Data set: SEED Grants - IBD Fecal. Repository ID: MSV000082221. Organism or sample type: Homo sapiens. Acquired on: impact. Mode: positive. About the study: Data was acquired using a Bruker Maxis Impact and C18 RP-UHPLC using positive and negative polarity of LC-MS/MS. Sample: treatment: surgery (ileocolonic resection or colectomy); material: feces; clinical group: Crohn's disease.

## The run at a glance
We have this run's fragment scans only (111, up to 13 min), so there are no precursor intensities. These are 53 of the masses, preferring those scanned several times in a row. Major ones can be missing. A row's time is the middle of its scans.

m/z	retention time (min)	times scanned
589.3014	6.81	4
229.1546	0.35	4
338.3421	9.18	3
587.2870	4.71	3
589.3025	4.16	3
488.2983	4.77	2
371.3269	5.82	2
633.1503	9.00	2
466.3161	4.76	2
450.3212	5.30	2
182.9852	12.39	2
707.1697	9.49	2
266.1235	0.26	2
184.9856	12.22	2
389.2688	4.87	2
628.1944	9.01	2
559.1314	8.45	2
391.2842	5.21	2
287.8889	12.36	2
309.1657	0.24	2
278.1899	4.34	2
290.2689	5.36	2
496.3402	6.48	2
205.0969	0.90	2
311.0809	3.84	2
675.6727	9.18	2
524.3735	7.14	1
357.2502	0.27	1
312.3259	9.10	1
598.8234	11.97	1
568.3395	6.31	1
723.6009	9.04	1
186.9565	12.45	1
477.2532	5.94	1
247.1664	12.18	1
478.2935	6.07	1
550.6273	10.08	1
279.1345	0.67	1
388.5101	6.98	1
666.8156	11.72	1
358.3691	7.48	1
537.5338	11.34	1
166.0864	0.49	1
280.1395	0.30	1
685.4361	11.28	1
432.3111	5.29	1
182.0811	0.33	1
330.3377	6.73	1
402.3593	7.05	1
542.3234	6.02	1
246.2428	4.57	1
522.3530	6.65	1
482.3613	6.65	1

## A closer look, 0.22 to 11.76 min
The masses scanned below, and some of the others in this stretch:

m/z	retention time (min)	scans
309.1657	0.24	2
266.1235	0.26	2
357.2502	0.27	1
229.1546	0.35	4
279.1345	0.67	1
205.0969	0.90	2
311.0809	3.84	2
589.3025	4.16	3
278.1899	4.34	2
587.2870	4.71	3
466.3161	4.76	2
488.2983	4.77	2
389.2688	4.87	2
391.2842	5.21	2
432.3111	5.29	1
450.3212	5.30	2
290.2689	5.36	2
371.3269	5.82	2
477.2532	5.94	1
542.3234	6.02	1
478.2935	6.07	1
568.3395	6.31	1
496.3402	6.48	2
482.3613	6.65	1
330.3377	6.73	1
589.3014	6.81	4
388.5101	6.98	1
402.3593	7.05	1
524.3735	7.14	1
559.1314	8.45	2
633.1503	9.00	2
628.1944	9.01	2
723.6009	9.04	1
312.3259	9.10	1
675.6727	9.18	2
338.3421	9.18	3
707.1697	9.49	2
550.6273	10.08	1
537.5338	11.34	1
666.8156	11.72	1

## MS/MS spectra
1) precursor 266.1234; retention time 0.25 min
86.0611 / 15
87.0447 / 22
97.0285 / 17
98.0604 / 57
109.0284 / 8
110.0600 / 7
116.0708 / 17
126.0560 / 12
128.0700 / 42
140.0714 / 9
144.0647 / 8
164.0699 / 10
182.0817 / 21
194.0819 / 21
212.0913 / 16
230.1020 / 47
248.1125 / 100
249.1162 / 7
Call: The ion is C10H20NO7+. Confidence 1.00. Likely class: Carboxylic acids and derivatives.
Fragment ions:
- 86.0611 C4H8NO+
- 87.0447 C4H7O2+
- 97.0285 C5H5O2+
- 98.0604 C5H8NO+
- 109.0284 C6H5O2+
- 110.0600 C6H8NO+
- 116.0708 C5H10NO2+
- 126.0560 C6H8NO2+
- 128.0700 C6H10NO2+
- 140.0714 C7H10NO2+
- 144.0647 C6H10NO3+
- 164.0699 C9H10NO2+
- 182.0817 C9H12NO3+
- 194.0819 C10H12NO3+
- 212.0913 C10H14NO4+ (loss of 3 H2O)
- 230.1020 C10H16NO5+ (loss of 2 H2O)
- 248.1125 C10H18NO6+ (loss of H2O)

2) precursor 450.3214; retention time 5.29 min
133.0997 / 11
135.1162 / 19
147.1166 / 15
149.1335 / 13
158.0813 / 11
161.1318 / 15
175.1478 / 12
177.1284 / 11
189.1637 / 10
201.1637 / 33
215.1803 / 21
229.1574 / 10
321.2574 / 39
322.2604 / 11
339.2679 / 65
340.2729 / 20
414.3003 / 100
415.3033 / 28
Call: Likely Glycoursodeoxycholic acid, CC(CCC(=O)NCC(=O)O)C1CCC2C3C(O)CC4CC(O)CCC4(C)C3CCC12C (C26H43NO5, [M+H]+). Confidence 0.83. Likely class: Steroids and steroid derivatives.
Fragment ions:
- 135.1162 C10H15+
- 147.1166 C11H15+
- 149.1335 C11H17+
- 158.0813 C7H12NO3+ (piece *C(C)CCC(=O)NCC(=O)O)
- 161.1318 C12H17+
- 175.1478 C13H19+
- 177.1284 C12H17O+
- 189.1637 C14H21+
- 201.1637 C15H21+
- 215.1803 C16H23+
- 321.2574 C24H33+
- 339.2679 C24H35O+
- 414.3003 C26H40NO3+ (loss of 2 H2O)
Structure candidates for C26H43NO5 [M+H]+, most likely first:
- Glycoursodeoxycholic acid, CC(CCC(=O)NCC(=O)O)C1CCC2C3C(O)CC4CC(O)CCC4(C)C3CCC12C 83%
- glycodeoxycholic acid, CC(CCC(=O)NCC(=O)O)C1CCC2C3CCC4CC(O)CCC4(C)C3CC(O)C12C 3%
- something else 14%

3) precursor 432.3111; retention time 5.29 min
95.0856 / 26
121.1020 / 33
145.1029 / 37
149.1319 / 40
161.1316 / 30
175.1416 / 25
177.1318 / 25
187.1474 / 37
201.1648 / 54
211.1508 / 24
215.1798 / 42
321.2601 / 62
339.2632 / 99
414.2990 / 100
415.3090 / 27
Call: Comes out with scan 2, and the two masses fit one molecule, C26H43NO5, as [M+H]+ there and [M+H-H2O]+ here. That would make the ion C26H42NO4+.
Fragment ions:
- 95.0856 C7H11+
- 121.1020 C9H13+
- 149.1319 C11H17+
- 161.1316 C12H17+
- 187.1474 C14H19+
- 201.1648 C15H21+
- 215.1798 C16H23+
- 414.2990 C26H40NO3+ (loss of H2O)
- 415.3090 C26H41NO3+•

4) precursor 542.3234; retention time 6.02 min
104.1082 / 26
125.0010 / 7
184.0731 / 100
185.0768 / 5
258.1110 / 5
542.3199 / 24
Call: LPC 20:5, C28H48NO7P, [M+H]+; lysophosphatidylcholine by its class-specific fragments. Double-bond position and branching are not determined.
Fragment ions:
- 184.0731 C5H15NO4P+
- 258.1110 C8H21NO6P+
- 542.3199 C28H49NO7P+ precursor

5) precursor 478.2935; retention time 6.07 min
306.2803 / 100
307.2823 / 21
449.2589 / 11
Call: Tentatively GP-NAE 18:2, CCCCCC=CCC=CCCCCCCCC(=O)NCCOP(=O)(O)OCC(O)CO or a related isomer (C23H44NO7P, [M+H]+). Confidence 0.66. Likely class: Glycerophospholipids.
Fragment ions:
- 306.2803 C20H36NO+

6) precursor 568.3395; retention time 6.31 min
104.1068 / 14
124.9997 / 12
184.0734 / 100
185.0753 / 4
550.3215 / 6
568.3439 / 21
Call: Fragments are those of a lysophosphatidylcholine. Mass fits LPC 22:6, C30H50NO7P, as [M+H]+. Double-bond position and branching are not determined.
Fragment ions:
- 104.1068 C5H14NO+
- 124.9997 C2H6O4P+
- 184.0734 C5H15NO4P+
- 568.3439 C30H51NO7P+ precursor

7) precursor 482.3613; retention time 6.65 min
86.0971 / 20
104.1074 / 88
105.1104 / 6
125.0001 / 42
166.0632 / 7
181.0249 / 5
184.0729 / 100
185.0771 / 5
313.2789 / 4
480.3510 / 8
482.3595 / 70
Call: Lipid LPC O-16:0 (C24H52NO6P, [M+H]+), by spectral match. Branching and the place of the chain on the backbone are not determined. Class: ether lysophosphatidylcholine.
Fragment ions:
- 86.0971 C5H12N+
- 104.1074 C5H14NO+
- 125.0001 C2H6O4P+
- 166.0632 C5H13NO3P+
- 184.0729 C5H15NO4P+
- 482.3595 C24H53NO6P+ precursor

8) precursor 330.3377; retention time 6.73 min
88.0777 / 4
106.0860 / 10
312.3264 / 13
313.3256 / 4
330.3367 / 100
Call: The ion is C20H44NO2+. Confidence 0.92.
Fragment ions:
- 106.0860 C4H12NO2+
- 312.3264 C20H42NO+ (loss of H2O)
- 330.3367 C20H44NO2+ precursor

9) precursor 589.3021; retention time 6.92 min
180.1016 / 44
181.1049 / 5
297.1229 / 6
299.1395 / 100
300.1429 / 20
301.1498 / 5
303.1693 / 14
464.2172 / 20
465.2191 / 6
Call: Tentatively C=CC1=C(C)C(Cc2[nH]c(Cc3[nH]c(C=C4NC(=O)C(C)=C4CC)c(C)c3CCC(=O)O)c(CCC(=O)O)c2C)NC1=O or a related isomer (C33H40N4O6, [M+H]+). Confidence 0.51. Likely class: Tetrapyrroles and derivatives.
Fragment ions:
- 180.1016 C10H14NO2+
- 297.1229 C17H17N2O3+
- 299.1395 C17H19N2O3+
- 301.1498 C12H21N4O5+
- 464.2172 C26H30N3O5+

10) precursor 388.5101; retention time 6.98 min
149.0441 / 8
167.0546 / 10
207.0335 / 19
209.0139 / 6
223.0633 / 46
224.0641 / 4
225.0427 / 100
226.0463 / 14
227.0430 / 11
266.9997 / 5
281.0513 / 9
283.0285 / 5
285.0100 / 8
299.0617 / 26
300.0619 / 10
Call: Likely siloxane background ion. Confidence 0.95.

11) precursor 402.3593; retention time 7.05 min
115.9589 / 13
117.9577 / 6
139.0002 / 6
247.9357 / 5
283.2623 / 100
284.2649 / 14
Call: Best ion formula, uncertain: C23H48NO4+. A better scan would help confirm this. Confidence 0.86.
Fragment ions:
- 283.2623 C18H35O2+

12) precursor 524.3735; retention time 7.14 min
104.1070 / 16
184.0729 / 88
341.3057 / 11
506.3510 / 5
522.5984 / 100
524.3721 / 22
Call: Lipid: LPC 18:0 (C26H54NO7P, [M+H]+). The spectrum gives chain length, not branching or attachment site.
Fragment ions:
- 104.1070 C5H14NO+
- 184.0729 C5H15NO4P+
- 341.3057 C21H41O3+
- 524.3721 C26H55NO7P+ precursor

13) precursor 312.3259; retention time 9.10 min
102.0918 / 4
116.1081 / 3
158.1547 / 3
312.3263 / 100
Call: C20H42NO+; most likely C20H41NO as [M+H]+. No structure assigned. Confidence 0.82. Likely class: Fatty Acyls.
Fragment ions:
- 102.0918 C5H12NO+
- 158.1547 C9H20NO+
- 312.3263 C20H42NO+ precursor
Structure candidates for C20H41NO [M+H]+, most likely first:
- N-pentadecylpentanamide, CCCCCCCCCCCCCCCNC(=O)CCCC 12%
- Icosanamide, CCCCCCCCCCCCCCCCCCCC(N)=O 7%
- N-undecylnonanamide, CCCCCCCCCCCNC(=O)CCCCCCCC 6%
- N-ethyloctadecanamide, CCCCCCCCCCCCCCCCCC(=O)NCC 4%
- something else 71%

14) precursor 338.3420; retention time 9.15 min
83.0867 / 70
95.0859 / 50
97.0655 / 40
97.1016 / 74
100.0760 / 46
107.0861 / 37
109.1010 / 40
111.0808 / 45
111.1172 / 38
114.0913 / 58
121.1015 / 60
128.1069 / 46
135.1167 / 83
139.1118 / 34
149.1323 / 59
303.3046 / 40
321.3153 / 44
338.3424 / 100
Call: The ion is C22H44NO+. Confidence 1.00. Likely class: Fatty Acyls.
Fragment ions:
- 95.0859 C7H11+
- 97.0655 C6H9O+
- 97.1016 C7H13+
- 100.0760 C5H10NO+
- 107.0861 C8H11+
- 109.1010 C8H13+
- 111.0808 C7H11O+
- 111.1172 C8H15+
- 114.0913 C6H12NO+
- 121.1015 C9H13+
- 128.1069 C7H14NO+
- 135.1167 C10H15+
- 139.1118 C9H15O+
- 149.1323 C11H17+
- 303.3046 C22H39+ (loss of H2O + NH3)
- 321.3153 C22H41O+ (loss of NH3)
- 338.3424 C22H44NO+ precursor

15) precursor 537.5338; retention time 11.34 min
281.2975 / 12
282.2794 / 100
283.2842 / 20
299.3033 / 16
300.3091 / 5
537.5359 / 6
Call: Tentatively N-[2-(hexadecanoylamino)ethyl]hexadecanamide, CCCCCCCCCCCCCCCC(=O)NCCNC(=O)CCCCCCCCCCCCCCC or a related isomer (C34H68N2O2, [M+H]+). Confidence 0.66. Likely class: Fatty Acyls.
Fragment ions:
- 282.2794 C18H36NO+
- 537.5359 C34H69N2O2+ precursor

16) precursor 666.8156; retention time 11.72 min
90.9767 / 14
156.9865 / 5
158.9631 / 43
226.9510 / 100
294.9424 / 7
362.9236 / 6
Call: Likely inorganic or metal-containing ion. Confidence 0.80.

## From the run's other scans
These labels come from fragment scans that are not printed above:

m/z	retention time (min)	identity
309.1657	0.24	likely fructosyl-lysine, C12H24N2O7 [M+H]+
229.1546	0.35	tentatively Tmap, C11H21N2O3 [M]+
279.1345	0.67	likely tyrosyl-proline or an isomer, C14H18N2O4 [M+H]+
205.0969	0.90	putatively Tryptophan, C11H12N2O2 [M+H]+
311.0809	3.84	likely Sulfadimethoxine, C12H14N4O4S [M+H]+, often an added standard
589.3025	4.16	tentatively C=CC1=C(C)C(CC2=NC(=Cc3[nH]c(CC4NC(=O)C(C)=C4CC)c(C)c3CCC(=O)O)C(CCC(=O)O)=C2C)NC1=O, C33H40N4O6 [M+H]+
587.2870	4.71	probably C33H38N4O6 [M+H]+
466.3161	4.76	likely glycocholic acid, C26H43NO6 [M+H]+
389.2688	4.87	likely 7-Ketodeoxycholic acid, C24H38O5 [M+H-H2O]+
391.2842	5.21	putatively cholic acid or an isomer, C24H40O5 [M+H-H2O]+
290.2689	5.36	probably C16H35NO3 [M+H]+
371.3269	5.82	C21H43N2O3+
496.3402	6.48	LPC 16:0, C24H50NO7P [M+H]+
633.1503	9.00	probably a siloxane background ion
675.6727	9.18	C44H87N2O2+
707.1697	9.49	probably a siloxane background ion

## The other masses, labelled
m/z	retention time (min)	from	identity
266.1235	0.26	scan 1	C10H20NO7+
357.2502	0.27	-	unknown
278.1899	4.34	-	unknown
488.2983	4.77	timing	probably [M+Na]+ of the molecule that gives 466.3161 (likely glycocholic acid)
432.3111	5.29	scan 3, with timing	probably [M+H-H2O]+ of the molecule that gives 450.3212 (likely Glycoursodeoxycholic acid)
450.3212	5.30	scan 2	likely Glycoursodeoxycholic acid, C26H43NO5 [M+H]+
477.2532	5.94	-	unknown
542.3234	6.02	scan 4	LPC 20:5, C28H48NO7P [M+H]+
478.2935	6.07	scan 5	tentatively GP-NAE 18:2 or an isomer, C23H44NO7P [M+H]+
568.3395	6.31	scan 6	LPC 22:6, C30H50NO7P [M+H]+
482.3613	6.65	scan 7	putatively LPC O-16:0, C24H52NO6P [M+H]+
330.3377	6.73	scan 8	C20H44NO2+
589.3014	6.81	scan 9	tentatively C=CC1=C(C)C(Cc2[nH]c(Cc3[nH]c(C=C4NC(=O)C(C)=C4CC)c(C)c3CCC(=O)O)c(CCC(=O)O)c2C)NC1=O or an isomer, C33H40N4O6 [M+H]+
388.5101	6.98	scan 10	probably a siloxane background ion
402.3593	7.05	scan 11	tentatively C23H48NO4+
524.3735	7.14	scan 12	LPC 18:0, C26H54NO7P [M+H]+
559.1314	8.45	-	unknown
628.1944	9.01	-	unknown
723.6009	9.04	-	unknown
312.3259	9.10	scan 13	probably C20H41NO [M+H]+
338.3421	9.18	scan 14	C22H44NO+
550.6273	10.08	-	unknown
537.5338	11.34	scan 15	tentatively N-[2-(hexadecanoylamino)ethyl]hexadecanamide or an isomer, C34H68N2O2 [M+H]+, usually a lab contaminant
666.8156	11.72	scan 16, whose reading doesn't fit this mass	unknown

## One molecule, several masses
- At 4.76 min, 2 masses probably come from one molecule, likely glycocholic acid (C26H43NO6): 466.3161 [M+H]+ and 488.2983 [M+Na]+.
- At 5.30 min, 2 masses probably come from one molecule, likely Glycoursodeoxycholic acid (C26H43NO5): 450.3212 [M+H]+ and 432.3111 [M+H-H2O]+.